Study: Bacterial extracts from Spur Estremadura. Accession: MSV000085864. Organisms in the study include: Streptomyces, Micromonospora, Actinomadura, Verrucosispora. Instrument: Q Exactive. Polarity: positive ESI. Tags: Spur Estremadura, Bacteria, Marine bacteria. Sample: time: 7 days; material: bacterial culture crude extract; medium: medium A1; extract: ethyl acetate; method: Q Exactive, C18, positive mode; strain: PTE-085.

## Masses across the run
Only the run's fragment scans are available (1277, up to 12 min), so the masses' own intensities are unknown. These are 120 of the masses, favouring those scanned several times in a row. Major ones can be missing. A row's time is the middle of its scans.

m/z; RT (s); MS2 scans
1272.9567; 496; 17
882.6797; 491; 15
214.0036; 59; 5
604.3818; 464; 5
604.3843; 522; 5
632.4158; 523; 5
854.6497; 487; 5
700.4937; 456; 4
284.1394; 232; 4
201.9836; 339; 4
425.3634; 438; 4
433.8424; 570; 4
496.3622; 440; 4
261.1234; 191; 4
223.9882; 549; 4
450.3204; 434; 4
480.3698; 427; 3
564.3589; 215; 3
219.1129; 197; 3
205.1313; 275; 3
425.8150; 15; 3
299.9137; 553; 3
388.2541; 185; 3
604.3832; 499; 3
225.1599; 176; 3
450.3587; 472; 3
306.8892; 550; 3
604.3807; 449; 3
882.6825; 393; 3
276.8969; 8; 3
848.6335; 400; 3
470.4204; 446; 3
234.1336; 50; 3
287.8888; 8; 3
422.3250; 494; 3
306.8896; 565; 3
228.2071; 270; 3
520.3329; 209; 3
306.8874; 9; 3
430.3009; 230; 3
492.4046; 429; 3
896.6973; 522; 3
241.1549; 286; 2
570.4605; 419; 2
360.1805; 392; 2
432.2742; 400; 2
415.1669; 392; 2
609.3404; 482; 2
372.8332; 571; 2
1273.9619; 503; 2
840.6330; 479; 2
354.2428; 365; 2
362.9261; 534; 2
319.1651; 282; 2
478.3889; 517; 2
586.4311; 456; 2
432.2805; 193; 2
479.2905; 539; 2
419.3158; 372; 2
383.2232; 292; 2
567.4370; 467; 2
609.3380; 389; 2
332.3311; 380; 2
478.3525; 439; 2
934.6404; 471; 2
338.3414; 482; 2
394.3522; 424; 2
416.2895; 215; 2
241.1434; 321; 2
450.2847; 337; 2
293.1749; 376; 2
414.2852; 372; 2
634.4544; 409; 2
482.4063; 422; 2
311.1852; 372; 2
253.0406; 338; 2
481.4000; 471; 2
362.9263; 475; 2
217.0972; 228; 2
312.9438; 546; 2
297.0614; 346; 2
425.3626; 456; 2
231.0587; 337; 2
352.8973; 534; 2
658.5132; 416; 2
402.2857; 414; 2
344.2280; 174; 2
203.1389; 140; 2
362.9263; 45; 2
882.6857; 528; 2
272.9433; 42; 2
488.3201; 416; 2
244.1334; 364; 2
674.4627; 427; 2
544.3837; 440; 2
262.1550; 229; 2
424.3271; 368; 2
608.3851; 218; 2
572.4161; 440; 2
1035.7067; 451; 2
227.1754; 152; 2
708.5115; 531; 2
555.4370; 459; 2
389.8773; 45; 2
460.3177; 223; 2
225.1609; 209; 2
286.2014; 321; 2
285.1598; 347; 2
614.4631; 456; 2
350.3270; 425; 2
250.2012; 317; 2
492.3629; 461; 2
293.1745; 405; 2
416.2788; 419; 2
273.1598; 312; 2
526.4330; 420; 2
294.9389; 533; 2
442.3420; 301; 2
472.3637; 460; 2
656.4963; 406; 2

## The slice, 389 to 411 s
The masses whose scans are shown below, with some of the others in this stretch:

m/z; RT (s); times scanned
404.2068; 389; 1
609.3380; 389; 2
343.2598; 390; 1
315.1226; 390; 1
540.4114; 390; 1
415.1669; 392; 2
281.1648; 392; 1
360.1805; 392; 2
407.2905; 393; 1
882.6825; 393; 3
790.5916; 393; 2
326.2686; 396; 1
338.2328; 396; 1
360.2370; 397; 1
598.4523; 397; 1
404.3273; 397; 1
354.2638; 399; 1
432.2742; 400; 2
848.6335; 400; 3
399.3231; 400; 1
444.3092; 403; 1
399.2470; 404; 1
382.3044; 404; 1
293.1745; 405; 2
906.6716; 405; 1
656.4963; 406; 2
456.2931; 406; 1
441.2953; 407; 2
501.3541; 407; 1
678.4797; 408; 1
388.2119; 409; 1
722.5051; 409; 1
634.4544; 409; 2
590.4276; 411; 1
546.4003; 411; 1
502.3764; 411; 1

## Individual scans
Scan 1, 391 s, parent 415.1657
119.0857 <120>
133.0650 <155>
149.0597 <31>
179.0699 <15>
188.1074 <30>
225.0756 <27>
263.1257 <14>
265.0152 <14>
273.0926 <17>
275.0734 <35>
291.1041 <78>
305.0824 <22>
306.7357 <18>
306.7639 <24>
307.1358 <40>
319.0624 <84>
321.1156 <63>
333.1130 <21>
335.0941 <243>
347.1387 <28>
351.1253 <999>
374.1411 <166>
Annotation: By mass alone: 119.0857 C9H11+. Formula candidates: C25H23N2O4+ 0.37.

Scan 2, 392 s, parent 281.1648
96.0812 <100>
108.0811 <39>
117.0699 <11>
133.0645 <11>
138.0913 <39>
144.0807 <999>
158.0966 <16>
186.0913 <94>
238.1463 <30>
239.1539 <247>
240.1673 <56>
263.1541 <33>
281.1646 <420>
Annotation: Ion formula probably C18H21N2O+.
Fragment ions: 96.0812: C6H10N+ | 144.0807: C10H10N+ | 186.0913: C12H12NO+ loss of C6H9N | 239.1539: C16H19N2+ loss of C2H2O | 281.1646: precursor

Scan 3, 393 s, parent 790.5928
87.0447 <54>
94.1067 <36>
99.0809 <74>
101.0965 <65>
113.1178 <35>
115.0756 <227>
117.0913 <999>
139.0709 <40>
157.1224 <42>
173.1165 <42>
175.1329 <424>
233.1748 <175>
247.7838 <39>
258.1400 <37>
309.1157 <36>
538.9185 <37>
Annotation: Likely CC(O)COC(C)COC(C)COC(C)COC(C)COC(C)COC(C)COC(C)COC(C)COC(C)COC(C)COC(C)COC(C)CO (C39H80O14, [M+NH4]+).
Fragment ions: 87.0447: C4H7O2+ | 99.0809: C6H11O+ | 101.0965: C6H13O+ | 115.0756: C6H11O2+ | 117.0913: C6H13O2+ | 157.1224: C9H17O2+ | 173.1165: C9H17O3+ | 175.1329: C9H19O3+ | 233.1748: C12H25O4+
Structure candidates for C39H80O14 [M+NH4]+, most likely first: CC(O)COC(C)COC(C)COC(C)COC(C)COC(C)COC(C)COC(C)COC(C)COC(C)COC(C)COC(C)COC(C)CO, p=0.75 | other, p=0.25

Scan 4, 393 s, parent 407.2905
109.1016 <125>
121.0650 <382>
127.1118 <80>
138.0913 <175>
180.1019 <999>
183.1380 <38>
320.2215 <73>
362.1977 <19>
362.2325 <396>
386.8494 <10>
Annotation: Ion formula probably C23H39N2O4+.
Fragment ions: 109.1016: C8H13+ | 121.0650: C8H9O+ | 127.1118: C8H15O+ | 138.0913: C8H12NO+ | 180.1019: C10H14NO2+ | 320.2215: C19H30NO3+ loss of C4H9NO | 362.2325: C21H32NO4+ loss of C2H7N

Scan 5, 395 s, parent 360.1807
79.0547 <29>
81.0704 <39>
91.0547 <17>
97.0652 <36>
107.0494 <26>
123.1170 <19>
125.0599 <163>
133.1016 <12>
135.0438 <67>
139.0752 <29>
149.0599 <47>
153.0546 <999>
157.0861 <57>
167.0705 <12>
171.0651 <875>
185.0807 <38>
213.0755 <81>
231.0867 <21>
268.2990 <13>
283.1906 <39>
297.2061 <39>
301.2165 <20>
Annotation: Composition C20H26NO5+; not identified further.
Fragment ions: 125.0599: C7H9O2+ | 135.0438: C8H7O2+ | 149.0599: C9H9O2+ | 153.0546: C8H9O3+ | 157.0861: C8H13O3+ | 171.0651: C8H11O4+ | 213.0755: C10H13O5+

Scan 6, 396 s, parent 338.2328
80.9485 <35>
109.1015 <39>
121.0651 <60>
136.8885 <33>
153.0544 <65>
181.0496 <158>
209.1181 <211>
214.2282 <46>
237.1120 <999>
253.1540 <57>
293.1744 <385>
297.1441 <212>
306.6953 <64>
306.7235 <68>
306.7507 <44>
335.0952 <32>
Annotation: Ion formula probably C19H32NO4+.
Fragment ions: 121.0651: C8H9O+ | 153.0544: C8H9O3+ | 181.0496: C9H9O4+ | 209.1181: C12H17O3+ | 237.1120: C13H17O4+ | 293.1744: C17H25O4+ loss of C2H7N

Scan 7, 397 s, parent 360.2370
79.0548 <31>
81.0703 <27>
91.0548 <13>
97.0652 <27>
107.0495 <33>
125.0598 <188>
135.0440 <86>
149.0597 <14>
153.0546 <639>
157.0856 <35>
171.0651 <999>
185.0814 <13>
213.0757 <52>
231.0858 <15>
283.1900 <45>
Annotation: Ion formula probably C18H34NO6+. The call may need more than this one scan.
Fragment ions: 125.0598: C7H9O2+ | 135.0440: C8H7O2+ | 153.0546: C8H9O3+ | 171.0651: C8H11O4+ | 283.1900: C16H27O4+ loss of C2H7NO2

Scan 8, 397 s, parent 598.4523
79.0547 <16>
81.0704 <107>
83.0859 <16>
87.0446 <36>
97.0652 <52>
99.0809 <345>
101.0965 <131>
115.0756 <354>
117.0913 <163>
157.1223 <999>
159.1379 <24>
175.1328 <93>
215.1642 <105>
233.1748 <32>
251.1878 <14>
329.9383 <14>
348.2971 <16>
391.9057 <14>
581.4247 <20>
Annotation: Likely formula C30H60O10 ([M+NH4]+, ion C30H64NO10+).
Fragment ions: 81.0704: C6H9+ | 97.0652: C6H9O+ | 99.0809: C6H11O+ | 101.0965: C6H13O+ | 115.0756: C6H11O2+ | 117.0913: C6H13O2+ | 157.1223: C9H17O2+ | 175.1328: C9H19O3+ | 215.1642: C12H23O3+
Structure candidates for C30H60O10 [M+NH4]+, most likely first: C=CCOCC(C)OCC(C)OCC(C)OCC(C)OCC(C)OCC(C)OCC(C)OCC(C)OCC(C)O (in silico), p=0.16 | C=CCOC(C)COC(C)COC(C)COC(C)COC(C)COC(C)COC(C)COC(C)COC(C)CO (in silico), p=0.04 | 1,5,9,13,17,21,25,29,33,37-decaoxacyclotetracontane, C1COCCCOCCCOCCCOCCCOCCCOCCCOCCCOCCCOCCCOC1, p=0.03 | other, p=0.77

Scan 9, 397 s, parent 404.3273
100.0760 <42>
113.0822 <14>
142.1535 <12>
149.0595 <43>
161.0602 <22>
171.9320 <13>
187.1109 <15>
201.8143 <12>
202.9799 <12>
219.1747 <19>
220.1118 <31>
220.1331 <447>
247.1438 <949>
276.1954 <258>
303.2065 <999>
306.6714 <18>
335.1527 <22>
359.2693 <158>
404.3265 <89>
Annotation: Losses from the precursor: C2H7N to 359.2693. Formula candidates: C24H42N3O2+ 0.76. The first would be C24H41N3O2 as [M+H]+. If C24H42N3O2+: assigned product ions: 359.2693 C22H35N2O2+, 303.2065 C18H27N2O2+, 276.1954 C17H26NO2+, 247.1438 C14H19N2O2+, 220.1331 C13H18NO2+, 149.0595 C9H9O2+, 100.0760 C5H10NO+.

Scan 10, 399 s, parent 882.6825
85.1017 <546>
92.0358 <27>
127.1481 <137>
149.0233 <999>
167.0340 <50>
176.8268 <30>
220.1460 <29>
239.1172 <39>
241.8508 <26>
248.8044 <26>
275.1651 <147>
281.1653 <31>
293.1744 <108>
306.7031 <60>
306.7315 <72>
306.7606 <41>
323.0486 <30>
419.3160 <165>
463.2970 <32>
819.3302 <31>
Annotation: By mass alone: 127.1481 C9H19+, 85.1017 C6H13+.

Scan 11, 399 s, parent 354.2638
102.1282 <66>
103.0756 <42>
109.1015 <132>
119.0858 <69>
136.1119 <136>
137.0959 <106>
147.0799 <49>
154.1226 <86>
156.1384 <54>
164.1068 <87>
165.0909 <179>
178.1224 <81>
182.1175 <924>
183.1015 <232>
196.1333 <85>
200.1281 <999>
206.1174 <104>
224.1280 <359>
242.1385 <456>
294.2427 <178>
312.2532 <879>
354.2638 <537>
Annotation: Composition C20H36NO4+; not identified further.
Fragment ions: 102.1282: C6H16N+ | 103.0756: C5H11O2+ | 109.1015: C8H13+ | 119.0858: C9H11+ | 136.1119: C9H14N+ | 137.0959: C9H13O+ | 147.0799: C10H11O+ | 154.1226: C9H16NO+ | 156.1384: C9H18NO+ | 164.1068: C10H14NO+ | 165.0909: C10H13O2+ | 178.1224: C11H16NO+ | 182.1175: C10H16NO2+ | 183.1015: C10H15O3+ | 196.1333: C11H18NO2+ | 200.1281: C10H18NO3+ | 224.1280: C12H18NO3+ | 242.1385: C12H20NO4+ | 294.2427: C18H32NO2+ loss of C2H4O2 | 312.2532: C18H34NO3+ loss of C2H2O | 354.2638: precursor

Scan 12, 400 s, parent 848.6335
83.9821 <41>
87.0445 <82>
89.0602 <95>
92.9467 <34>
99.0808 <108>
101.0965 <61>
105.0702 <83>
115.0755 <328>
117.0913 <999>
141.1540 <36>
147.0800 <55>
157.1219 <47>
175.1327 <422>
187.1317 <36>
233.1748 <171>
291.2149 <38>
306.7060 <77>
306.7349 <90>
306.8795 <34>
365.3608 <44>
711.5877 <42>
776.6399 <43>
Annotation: Likely CC(O)COC(C)COC(C)COC(C)COC(C)COC(C)COC(C)COC(C)COC(C)COC(C)COC(C)COC(C)COC(C)COC(C)CO (C42H86O15, [M+NH4]+). Class: Organooxygen compounds.
Fragment ions: 87.0445: C4H7O2+ | 89.0602: C4H9O2+ (*COC(C)CO) | 99.0808: C6H11O+ | 101.0965: C6H13O+ | 105.0702: C8H9+ | 115.0755: C6H11O2+ | 117.0913: C6H13O2+ | 147.0800: C10H11O+ | 157.1219: C9H17O2+ | 175.1327: C9H19O3+ | 233.1748: C12H25O4+
Structure candidates for C42H86O15 [M+NH4]+, most likely first: CC(O)COC(C)COC(C)COC(C)COC(C)COC(C)COC(C)COC(C)COC(C)COC(C)COC(C)COC(C)COC(C)COC(C)CO, p=0.76 | other, p=0.24

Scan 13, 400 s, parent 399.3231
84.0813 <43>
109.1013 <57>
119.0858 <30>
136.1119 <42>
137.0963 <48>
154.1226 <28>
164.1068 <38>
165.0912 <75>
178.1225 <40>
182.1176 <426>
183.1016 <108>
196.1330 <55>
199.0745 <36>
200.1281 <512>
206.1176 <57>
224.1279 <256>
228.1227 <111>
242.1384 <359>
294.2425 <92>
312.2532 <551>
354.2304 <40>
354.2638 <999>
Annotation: Ion formula probably C22H43N2O4+. A better scan would help confirm this.
Fragment ions: 84.0813: C5H10N+ | 109.1013: C8H13+ | 136.1119: C9H14N+ | 137.0963: C9H13O+ | 165.0912: C10H13O2+ | 178.1225: C11H16NO+ | 182.1176: C10H16NO2+ | 183.1016: C10H15O3+ | 196.1330: C11H18NO2+ | 200.1281: C10H18NO3+ | 206.1176: C12H16NO2+ | 228.1227: C11H18NO4+ | 242.1384: C12H20NO4+ | 294.2425: C18H32NO2+ | 312.2532: C18H34NO3+ loss of C4H9NO | 354.2638: C20H36NO4+ loss of C2H7N

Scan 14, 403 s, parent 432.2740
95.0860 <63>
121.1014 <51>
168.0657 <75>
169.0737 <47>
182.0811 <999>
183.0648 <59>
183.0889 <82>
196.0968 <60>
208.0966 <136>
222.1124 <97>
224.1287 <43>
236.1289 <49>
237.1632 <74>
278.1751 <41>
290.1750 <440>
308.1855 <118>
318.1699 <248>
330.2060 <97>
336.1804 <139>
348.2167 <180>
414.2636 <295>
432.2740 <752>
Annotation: Likely formula C25H37NO5 ([M+H]+, ion C25H38NO5+).
Fragment ions: 95.0860: C7H11+ | 121.1014: C9H13+ | 168.0657: C8H10NO3+ | 182.0811: C9H12NO3+ | 183.0648: C9H11O4+ | 196.0968: C10H14NO3+ | 208.0966: C11H14NO3+ | 222.1124: C12H16NO3+ | 224.1287: C12H18NO3+ | 236.1289: C13H18NO3+ | 237.1632: C18H21+ | 278.1751: C16H24NO3+ | 290.1750: C17H24NO3+ | 308.1855: C17H26NO4+ | 318.1699: C18H24NO4+ | 330.2060: C20H28NO3+ | 336.1804: C18H26NO5+ loss of C7H12 | 348.2167: C20H30NO4+ loss of C5H8O | 414.2636: C25H36NO4+ loss of H2O | 432.2740: precursor

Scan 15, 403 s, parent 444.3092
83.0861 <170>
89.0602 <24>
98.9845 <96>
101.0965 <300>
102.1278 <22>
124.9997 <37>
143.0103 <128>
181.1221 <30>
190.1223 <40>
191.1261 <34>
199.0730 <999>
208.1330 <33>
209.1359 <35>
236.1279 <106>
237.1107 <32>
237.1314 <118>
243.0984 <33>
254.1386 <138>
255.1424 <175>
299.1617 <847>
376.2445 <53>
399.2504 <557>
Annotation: Likely formula C20H43O7P ([M+NH4]+, ion C20H47NO7P+).
Fragment ions: 83.0861: C6H11+ | 98.9845: H4O4P+ | 101.0965: C6H13O+ | 143.0103: C2H8O5P+ | 199.0730: C6H16O5P+ | 299.1617: C12H28O6P+ | 399.2504: C18H40O7P+ loss of C2H7N
Structure candidates for C20H43O7P [M+NH4]+, most likely first: CCCCCCOCCOP(=O)(OCCOCCCC)OCCOCCCC (in silico), p=0.10 | other, p=0.90

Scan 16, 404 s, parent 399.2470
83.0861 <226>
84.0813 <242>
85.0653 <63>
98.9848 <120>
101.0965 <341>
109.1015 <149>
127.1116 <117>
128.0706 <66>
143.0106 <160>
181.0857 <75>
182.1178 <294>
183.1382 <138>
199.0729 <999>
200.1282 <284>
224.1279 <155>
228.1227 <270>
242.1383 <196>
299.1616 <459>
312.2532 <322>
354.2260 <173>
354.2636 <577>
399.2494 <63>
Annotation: Losses from the precursor: CH3NO to 354.2260. By mass alone: 109.1015 C8H13+, 84.0813 C5H10N+, 83.0861 C6H11+.

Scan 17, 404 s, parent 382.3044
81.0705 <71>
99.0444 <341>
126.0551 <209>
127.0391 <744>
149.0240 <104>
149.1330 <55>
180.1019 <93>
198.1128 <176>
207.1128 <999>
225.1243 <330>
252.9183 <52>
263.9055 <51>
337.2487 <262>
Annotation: Losses from the precursor: C2H7N to 337.2487. By mass alone: 149.1330 C11H17+, 81.0705 C6H9+.

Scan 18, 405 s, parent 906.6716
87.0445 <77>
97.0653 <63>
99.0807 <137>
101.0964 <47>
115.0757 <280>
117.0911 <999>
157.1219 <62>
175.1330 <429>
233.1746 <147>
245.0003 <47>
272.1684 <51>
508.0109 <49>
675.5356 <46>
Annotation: Likely CC(O)COC(C)COC(C)COC(C)COC(C)COC(C)COC(C)COC(C)COC(C)COC(C)COC(C)COC(C)COC(C)COC(C)COC(C)CO (C45H92O16, [M+NH4]+).
Fragment ions: 87.0445: C4H7O2+ | 97.0653: C6H9O+ | 99.0807: C6H11O+ | 101.0964: C6H13O+ | 115.0757: C6H11O2+ | 117.0911: C6H13O2+ | 157.1219: C9H17O2+ | 175.1330: C9H19O3+ | 233.1746: C12H25O4+
Structure candidates for C45H92O16 [M+NH4]+, most likely first: CC(O)COC(C)COC(C)COC(C)COC(C)COC(C)COC(C)COC(C)COC(C)COC(C)COC(C)COC(C)COC(C)COC(C)COC(C)CO, p=0.77 | other, p=0.23

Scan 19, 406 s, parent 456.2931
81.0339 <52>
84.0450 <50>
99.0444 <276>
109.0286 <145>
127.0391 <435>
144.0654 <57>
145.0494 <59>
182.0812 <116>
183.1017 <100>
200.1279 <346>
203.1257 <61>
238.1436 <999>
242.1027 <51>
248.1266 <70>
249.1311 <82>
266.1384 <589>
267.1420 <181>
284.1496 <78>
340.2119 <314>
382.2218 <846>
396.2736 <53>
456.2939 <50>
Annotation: Ion formula probably C24H42NO7+.
Fragment ions: 81.0339: C5H5O+ | 84.0450: C4H6NO+ | 99.0444: C5H7O2+ | 109.0286: C6H5O2+ | 127.0391: C6H7O3+ | 144.0654: C6H10NO3+ | 145.0494: C6H9O4+ | 182.0812: C9H12NO3+ | 183.1017: C10H15O3+ | 200.1279: C10H18NO3+ | 238.1436: C13H20NO3+ | 242.1027: C11H16NO5+ | 248.1266: C14H18NO3+ | 266.1384: C14H20NO4+ | 284.1496: C14H22NO5+ | 340.2119: C18H30NO5+ | 382.2218: C20H32NO6+ loss of C4H10O | 396.2736: C22H38NO5+ loss of C2H4O2 | 456.2939: precursor

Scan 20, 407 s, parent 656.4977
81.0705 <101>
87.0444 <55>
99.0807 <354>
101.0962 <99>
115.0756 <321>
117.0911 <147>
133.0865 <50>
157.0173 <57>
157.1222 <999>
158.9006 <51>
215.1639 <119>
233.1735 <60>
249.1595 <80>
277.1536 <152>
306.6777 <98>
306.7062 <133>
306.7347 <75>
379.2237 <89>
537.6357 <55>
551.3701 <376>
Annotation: Likely formula C33H66O11 ([M+NH4]+, ion C33H70NO11+). Class: Organooxygen compounds.
Fragment ions: 81.0705: C6H9+ | 87.0444: C4H7O2+ | 99.0807: C6H11O+ | 101.0962: C6H13O+ | 115.0756: C6H11O2+ | 117.0911: C6H13O2+ | 133.0865: C6H13O3+ | 157.1222: C9H17O2+ | 215.1639: C12H23O3+ | 233.1735: C12H25O4+
Structure candidates for C33H66O11 [M+NH4]+, most likely first: C=CCOCC(C)OCC(C)OCC(C)OCC(C)OCC(C)OCC(C)OCC(C)OCC(C)OCC(C)OCC(C)O (in silico), p=0.15 | C=CCOC(C)COC(C)COC(C)COC(C)COC(C)COC(C)COC(C)COC(C)COC(C)COC(C)CO (in silico), p=0.05 | other, p=0.80

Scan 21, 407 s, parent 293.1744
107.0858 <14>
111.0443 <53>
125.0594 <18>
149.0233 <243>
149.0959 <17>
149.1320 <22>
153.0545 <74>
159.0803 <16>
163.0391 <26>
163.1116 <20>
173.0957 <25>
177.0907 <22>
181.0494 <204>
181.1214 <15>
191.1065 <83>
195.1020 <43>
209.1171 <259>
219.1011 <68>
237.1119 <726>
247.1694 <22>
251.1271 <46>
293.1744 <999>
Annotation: Likely formula C17H24O4 ([M+H]+, ion C17H25O4+).
Fragment ions: 111.0443: C6H7O2+ | 149.0233: C8H5O3+ | 153.0545: C8H9O3+ | 181.0494: C9H9O4+ | 191.1065: C12H15O2+ | 195.1020: C11H15O3+ loss of C6H10O | 209.1171: C12H17O3+ loss of C5H8O | 219.1011: C13H15O3+ loss of C4H10O | 237.1119: C13H17O4+ loss of C4H8 | 251.1271: C14H19O4+ loss of C3H6 | 293.1744: precursor

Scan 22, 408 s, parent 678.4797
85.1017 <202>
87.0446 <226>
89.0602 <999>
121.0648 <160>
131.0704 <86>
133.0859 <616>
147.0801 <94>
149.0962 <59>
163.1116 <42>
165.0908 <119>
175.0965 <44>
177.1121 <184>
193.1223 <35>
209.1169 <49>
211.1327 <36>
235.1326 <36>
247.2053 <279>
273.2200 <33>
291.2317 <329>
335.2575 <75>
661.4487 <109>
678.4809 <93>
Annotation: Tentatively CCCCCCCCCc1ccc(OCCOCCOCCOCCOCCOCCOCCOCCOCCOCCO)cc1 or a related isomer (C35H64O11, [M+NH4]+). Class: Phenol ethers.
Fragment ions: 85.1017: C6H13+ | 87.0446: C4H7O2+ | 89.0602: C4H9O2+ | 121.0648: C8H9O+ | 131.0704: C6H11O3+ | 133.0859: C6H13O3+ | 147.0801: C10H11O+ | 149.0962: C10H13O+ | 163.1116: C11H15O+ | 165.0908: C10H13O2+ | 175.0965: C8H15O4+ | 177.1121: C8H17O4+ | 209.1169: C12H17O3+ | 247.2053: C17H27O+ | 291.2317: C19H31O2+ | 335.2575: C21H35O3+ | 661.4487: C35H65O11+ loss of NH3 | 678.4809: precursor
Structure candidates for C35H64O11 [M+NH4]+, most likely first: CCCCCCCCCc1ccc(OCCOCCOCCOCCOCCOCCOCCOCCOCCOCCO)cc1, p=0.18 | CCCCCCC(C)(C)c1ccc(OCCOCCOCCOCCOCCOCCOCCOCCOCCOCCO)cc1, p=0.14 | CC(C)CC(C)CC(C)c1ccc(OCCOCCOCCOCCOCCOCCOCCOCCOCCOCCO)cc1, p=0.06 | other, p=0.62

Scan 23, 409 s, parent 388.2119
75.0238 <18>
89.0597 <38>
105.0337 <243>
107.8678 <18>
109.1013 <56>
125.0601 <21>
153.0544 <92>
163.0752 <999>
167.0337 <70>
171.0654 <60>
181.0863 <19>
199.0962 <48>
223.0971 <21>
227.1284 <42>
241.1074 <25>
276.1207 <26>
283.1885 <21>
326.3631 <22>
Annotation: Composition C22H30NO5+; not identified further.
Fragment ions: 105.0337: C7H5O+ | 109.1013: C8H13+ | 153.0544: C8H9O3+ | 163.0752: C10H11O2+ | 167.0337: C8H7O4+ | 171.0654: C8H11O4+ | 199.0962: C10H15O4+ | 227.1284: C12H19O4+

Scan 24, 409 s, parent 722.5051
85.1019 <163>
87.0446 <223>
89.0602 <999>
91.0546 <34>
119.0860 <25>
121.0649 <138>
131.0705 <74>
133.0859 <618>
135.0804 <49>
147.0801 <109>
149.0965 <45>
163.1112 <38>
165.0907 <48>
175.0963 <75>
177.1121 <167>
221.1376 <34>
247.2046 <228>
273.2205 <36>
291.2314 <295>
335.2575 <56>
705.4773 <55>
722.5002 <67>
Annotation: Tentatively CCCCCCCCCc1ccc(OCCOCCOCCOCCOCCOCCOCCOCCOCCOCCOCCO)cc1 or a related isomer (C37H68O12, [M+NH4]+).
Fragment ions: 85.1019: C6H13+ | 87.0446: C4H7O2+ | 89.0602: C4H9O2+ | 121.0649: C8H9O+ | 131.0705: C6H11O3+ | 133.0859: C6H13O3+ | 135.0804: C9H11O+ | 147.0801: C10H11O+ | 149.0965: C10H13O+ | 165.0907: C10H13O2+ | 175.0963: C8H15O4+ | 177.1121: C8H17O4+ | 247.2046: C17H27O+ | 291.2314: C19H31O2+ | 335.2575: C21H35O3+ | 705.4773: C37H69O12+ loss of NH3 | 722.5002: precursor
Structure candidates for C37H68O12 [M+NH4]+, most likely first: CCCCCCCCCc1ccc(OCCOCCOCCOCCOCCOCCOCCOCCOCCOCCOCCO)cc1, p=0.34 | CCCCCCC(C)(C)c1ccc(OCCOCCOCCOCCOCCOCCOCCOCCOCCOCCOCCO)cc1, p=0.09 | CCC(C)CCC(CC)c1ccc(OCCOCCOCCOCCOCCOCCOCCOCCOCCOCCOCCO)cc1, p=0.04 | other, p=0.53

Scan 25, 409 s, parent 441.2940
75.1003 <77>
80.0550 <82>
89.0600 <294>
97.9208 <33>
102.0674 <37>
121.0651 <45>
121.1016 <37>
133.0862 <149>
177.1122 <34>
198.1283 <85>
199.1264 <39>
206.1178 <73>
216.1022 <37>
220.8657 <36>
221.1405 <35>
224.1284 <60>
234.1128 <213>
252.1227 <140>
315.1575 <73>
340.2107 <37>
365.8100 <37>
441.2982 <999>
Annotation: Ion formula probably C26H42NaO4+. Another ion of the same compound would help confirm this.

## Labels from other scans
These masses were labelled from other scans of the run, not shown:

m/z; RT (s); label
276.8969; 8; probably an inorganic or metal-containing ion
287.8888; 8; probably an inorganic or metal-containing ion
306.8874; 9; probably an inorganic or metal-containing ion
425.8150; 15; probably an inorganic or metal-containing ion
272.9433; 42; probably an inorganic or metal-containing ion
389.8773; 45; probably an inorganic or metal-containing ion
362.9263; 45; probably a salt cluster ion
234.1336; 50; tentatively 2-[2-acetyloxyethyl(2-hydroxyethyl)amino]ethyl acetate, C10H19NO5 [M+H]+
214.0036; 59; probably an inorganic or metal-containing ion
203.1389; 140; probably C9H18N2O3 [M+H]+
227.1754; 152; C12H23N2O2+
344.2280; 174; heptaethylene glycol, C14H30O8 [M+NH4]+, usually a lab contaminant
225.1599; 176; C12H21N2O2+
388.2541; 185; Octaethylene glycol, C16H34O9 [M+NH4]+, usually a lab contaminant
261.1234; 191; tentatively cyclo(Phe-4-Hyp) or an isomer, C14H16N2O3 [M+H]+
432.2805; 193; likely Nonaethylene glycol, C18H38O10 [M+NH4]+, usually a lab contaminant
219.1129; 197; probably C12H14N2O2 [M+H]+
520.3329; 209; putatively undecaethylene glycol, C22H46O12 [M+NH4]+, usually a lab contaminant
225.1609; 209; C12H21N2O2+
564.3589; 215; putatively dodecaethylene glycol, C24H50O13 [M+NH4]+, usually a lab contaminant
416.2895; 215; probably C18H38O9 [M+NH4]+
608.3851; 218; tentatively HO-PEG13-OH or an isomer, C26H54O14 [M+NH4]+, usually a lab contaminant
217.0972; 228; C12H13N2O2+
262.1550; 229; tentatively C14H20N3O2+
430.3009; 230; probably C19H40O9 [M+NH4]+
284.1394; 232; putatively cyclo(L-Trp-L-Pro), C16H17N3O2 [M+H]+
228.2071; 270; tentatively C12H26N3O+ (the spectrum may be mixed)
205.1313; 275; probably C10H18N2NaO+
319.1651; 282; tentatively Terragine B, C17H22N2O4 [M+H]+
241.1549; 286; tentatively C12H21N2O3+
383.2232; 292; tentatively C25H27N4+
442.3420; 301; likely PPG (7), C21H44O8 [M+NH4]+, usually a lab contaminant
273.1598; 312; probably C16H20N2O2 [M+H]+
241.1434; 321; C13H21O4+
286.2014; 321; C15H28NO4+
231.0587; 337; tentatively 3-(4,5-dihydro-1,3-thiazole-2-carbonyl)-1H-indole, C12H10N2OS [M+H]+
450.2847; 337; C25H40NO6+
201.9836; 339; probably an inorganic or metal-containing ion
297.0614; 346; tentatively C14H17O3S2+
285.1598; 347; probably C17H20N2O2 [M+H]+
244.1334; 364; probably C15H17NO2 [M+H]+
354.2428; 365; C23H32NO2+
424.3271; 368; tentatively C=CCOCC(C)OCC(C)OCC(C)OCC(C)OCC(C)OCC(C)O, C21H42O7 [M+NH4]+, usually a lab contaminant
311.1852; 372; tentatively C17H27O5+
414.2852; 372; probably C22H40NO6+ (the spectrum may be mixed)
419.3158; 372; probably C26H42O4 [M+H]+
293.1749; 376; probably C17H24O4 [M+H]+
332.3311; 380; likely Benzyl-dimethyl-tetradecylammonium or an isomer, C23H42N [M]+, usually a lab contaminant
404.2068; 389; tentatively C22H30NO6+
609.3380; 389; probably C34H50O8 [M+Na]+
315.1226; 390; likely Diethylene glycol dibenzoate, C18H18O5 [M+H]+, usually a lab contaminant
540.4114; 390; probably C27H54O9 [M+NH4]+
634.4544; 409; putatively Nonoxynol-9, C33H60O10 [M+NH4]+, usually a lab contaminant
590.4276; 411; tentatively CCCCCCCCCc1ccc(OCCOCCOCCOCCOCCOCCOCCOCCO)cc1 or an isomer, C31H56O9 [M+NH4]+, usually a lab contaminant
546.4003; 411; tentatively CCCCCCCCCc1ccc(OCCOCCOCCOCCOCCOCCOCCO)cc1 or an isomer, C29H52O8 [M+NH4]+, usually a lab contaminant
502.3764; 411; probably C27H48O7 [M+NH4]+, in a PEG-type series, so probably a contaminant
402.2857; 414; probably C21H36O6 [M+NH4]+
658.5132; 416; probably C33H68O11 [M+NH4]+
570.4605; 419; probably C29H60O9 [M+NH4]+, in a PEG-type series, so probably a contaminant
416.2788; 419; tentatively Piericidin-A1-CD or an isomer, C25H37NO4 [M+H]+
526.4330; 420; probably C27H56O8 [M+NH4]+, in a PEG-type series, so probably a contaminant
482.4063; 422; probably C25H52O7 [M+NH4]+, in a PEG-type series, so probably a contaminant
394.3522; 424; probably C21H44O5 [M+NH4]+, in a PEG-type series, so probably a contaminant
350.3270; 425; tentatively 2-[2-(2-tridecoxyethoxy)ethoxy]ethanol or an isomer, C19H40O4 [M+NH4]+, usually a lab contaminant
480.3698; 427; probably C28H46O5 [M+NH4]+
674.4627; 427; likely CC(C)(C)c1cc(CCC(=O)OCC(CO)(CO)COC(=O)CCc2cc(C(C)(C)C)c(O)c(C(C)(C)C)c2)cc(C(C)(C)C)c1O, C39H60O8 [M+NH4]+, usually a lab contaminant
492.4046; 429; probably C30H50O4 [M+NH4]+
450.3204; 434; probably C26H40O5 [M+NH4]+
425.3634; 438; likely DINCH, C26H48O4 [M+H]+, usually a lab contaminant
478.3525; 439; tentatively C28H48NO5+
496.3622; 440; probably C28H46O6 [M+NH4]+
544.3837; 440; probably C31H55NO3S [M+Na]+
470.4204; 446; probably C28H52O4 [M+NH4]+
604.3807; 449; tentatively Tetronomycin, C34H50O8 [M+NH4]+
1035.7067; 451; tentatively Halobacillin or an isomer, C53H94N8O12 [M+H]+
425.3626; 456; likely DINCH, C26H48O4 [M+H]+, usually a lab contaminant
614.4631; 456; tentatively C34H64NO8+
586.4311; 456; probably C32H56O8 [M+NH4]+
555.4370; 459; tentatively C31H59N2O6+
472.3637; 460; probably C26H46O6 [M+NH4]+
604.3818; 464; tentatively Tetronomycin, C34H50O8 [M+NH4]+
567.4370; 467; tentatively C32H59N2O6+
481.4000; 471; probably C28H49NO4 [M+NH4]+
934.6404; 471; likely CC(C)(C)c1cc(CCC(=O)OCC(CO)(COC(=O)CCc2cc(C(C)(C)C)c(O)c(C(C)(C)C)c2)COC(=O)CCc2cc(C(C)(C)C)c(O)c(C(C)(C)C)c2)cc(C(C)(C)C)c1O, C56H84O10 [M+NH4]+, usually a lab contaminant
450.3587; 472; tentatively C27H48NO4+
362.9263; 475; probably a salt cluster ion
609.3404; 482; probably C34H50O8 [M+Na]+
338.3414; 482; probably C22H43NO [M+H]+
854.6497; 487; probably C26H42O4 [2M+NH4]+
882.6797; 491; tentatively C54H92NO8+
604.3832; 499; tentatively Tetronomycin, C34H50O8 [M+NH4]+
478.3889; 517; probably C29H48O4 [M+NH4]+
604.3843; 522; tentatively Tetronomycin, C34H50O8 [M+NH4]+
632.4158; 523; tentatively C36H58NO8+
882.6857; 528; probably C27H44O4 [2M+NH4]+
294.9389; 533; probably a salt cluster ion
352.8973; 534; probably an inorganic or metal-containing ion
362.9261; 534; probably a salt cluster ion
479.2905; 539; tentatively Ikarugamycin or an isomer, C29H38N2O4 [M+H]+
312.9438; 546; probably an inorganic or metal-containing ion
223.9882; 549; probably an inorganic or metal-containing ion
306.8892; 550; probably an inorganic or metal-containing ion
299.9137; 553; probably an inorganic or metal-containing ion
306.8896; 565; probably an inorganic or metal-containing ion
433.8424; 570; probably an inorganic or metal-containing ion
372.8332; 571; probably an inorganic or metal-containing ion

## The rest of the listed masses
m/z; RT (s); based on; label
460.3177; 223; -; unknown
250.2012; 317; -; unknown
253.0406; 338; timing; probably [M+Na]+ of the molecule that gives 231.0587 (C12H10N2OS)
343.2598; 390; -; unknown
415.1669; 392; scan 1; unknown
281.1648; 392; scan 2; tentatively C18H21N2O+
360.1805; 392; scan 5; C20H26NO5+
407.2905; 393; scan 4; tentatively C23H39N2O4+
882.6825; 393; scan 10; unknown
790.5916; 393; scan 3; likely CC(O)COC(C)COC(C)COC(C)COC(C)COC(C)COC(C)COC(C)COC(C)COC(C)COC(C)COC(C)COC(C)CO, C39H80O14 [M+NH4]+, usually a lab contaminant
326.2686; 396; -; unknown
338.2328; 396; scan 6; tentatively C19H32NO4+
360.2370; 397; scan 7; tentatively C18H34NO6+
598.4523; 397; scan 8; probably C30H60O10 [M+NH4]+
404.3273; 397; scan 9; unknown
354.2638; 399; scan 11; C20H36NO4+
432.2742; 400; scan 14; probably C25H37NO5 [M+H]+
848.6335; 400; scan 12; likely CC(O)COC(C)COC(C)COC(C)COC(C)COC(C)COC(C)COC(C)COC(C)COC(C)COC(C)COC(C)COC(C)COC(C)CO, C42H86O15 [M+NH4]+, usually a lab contaminant
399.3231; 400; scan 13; tentatively C22H43N2O4+
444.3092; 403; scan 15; probably C20H43O7P [M+NH4]+
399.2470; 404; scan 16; unknown
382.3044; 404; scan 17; unknown
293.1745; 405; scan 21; probably C17H24O4 [M+H]+
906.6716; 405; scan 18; likely CC(O)COC(C)COC(C)COC(C)COC(C)COC(C)COC(C)COC(C)COC(C)COC(C)COC(C)COC(C)COC(C)COC(C)COC(C)CO, C45H92O16 [M+NH4]+, usually a lab contaminant
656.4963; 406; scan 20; probably C33H66O11 [M+NH4]+
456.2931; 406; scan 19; tentatively C24H42NO7+
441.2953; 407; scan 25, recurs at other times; tentatively C26H42NaO4+ (perhaps background, or a peak's tail)
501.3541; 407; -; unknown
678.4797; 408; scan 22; tentatively CCCCCCCCCc1ccc(OCCOCCOCCOCCOCCOCCOCCOCCOCCOCCO)cc1 or an isomer, C35H64O11 [M+NH4]+, usually a lab contaminant
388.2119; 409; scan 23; C22H30NO5+
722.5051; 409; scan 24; tentatively CCCCCCCCCc1ccc(OCCOCCOCCOCCOCCOCCOCCOCCOCCOCCOCCO)cc1 or an isomer, C37H68O12 [M+NH4]+, usually a lab contaminant
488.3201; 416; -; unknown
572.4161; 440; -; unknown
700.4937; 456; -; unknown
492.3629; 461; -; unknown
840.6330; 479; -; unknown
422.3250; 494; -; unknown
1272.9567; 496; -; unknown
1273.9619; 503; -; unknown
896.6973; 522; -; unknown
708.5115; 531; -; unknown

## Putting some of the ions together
- At 337 s, 2 masses probably come from one molecule, tentatively 3-(4,5-dihydro-1,3-thiazole-2-carbonyl)-1H-indole (C12H10N2OS): 231.0587 [M+H]+ and 253.0406 [M+Na]+.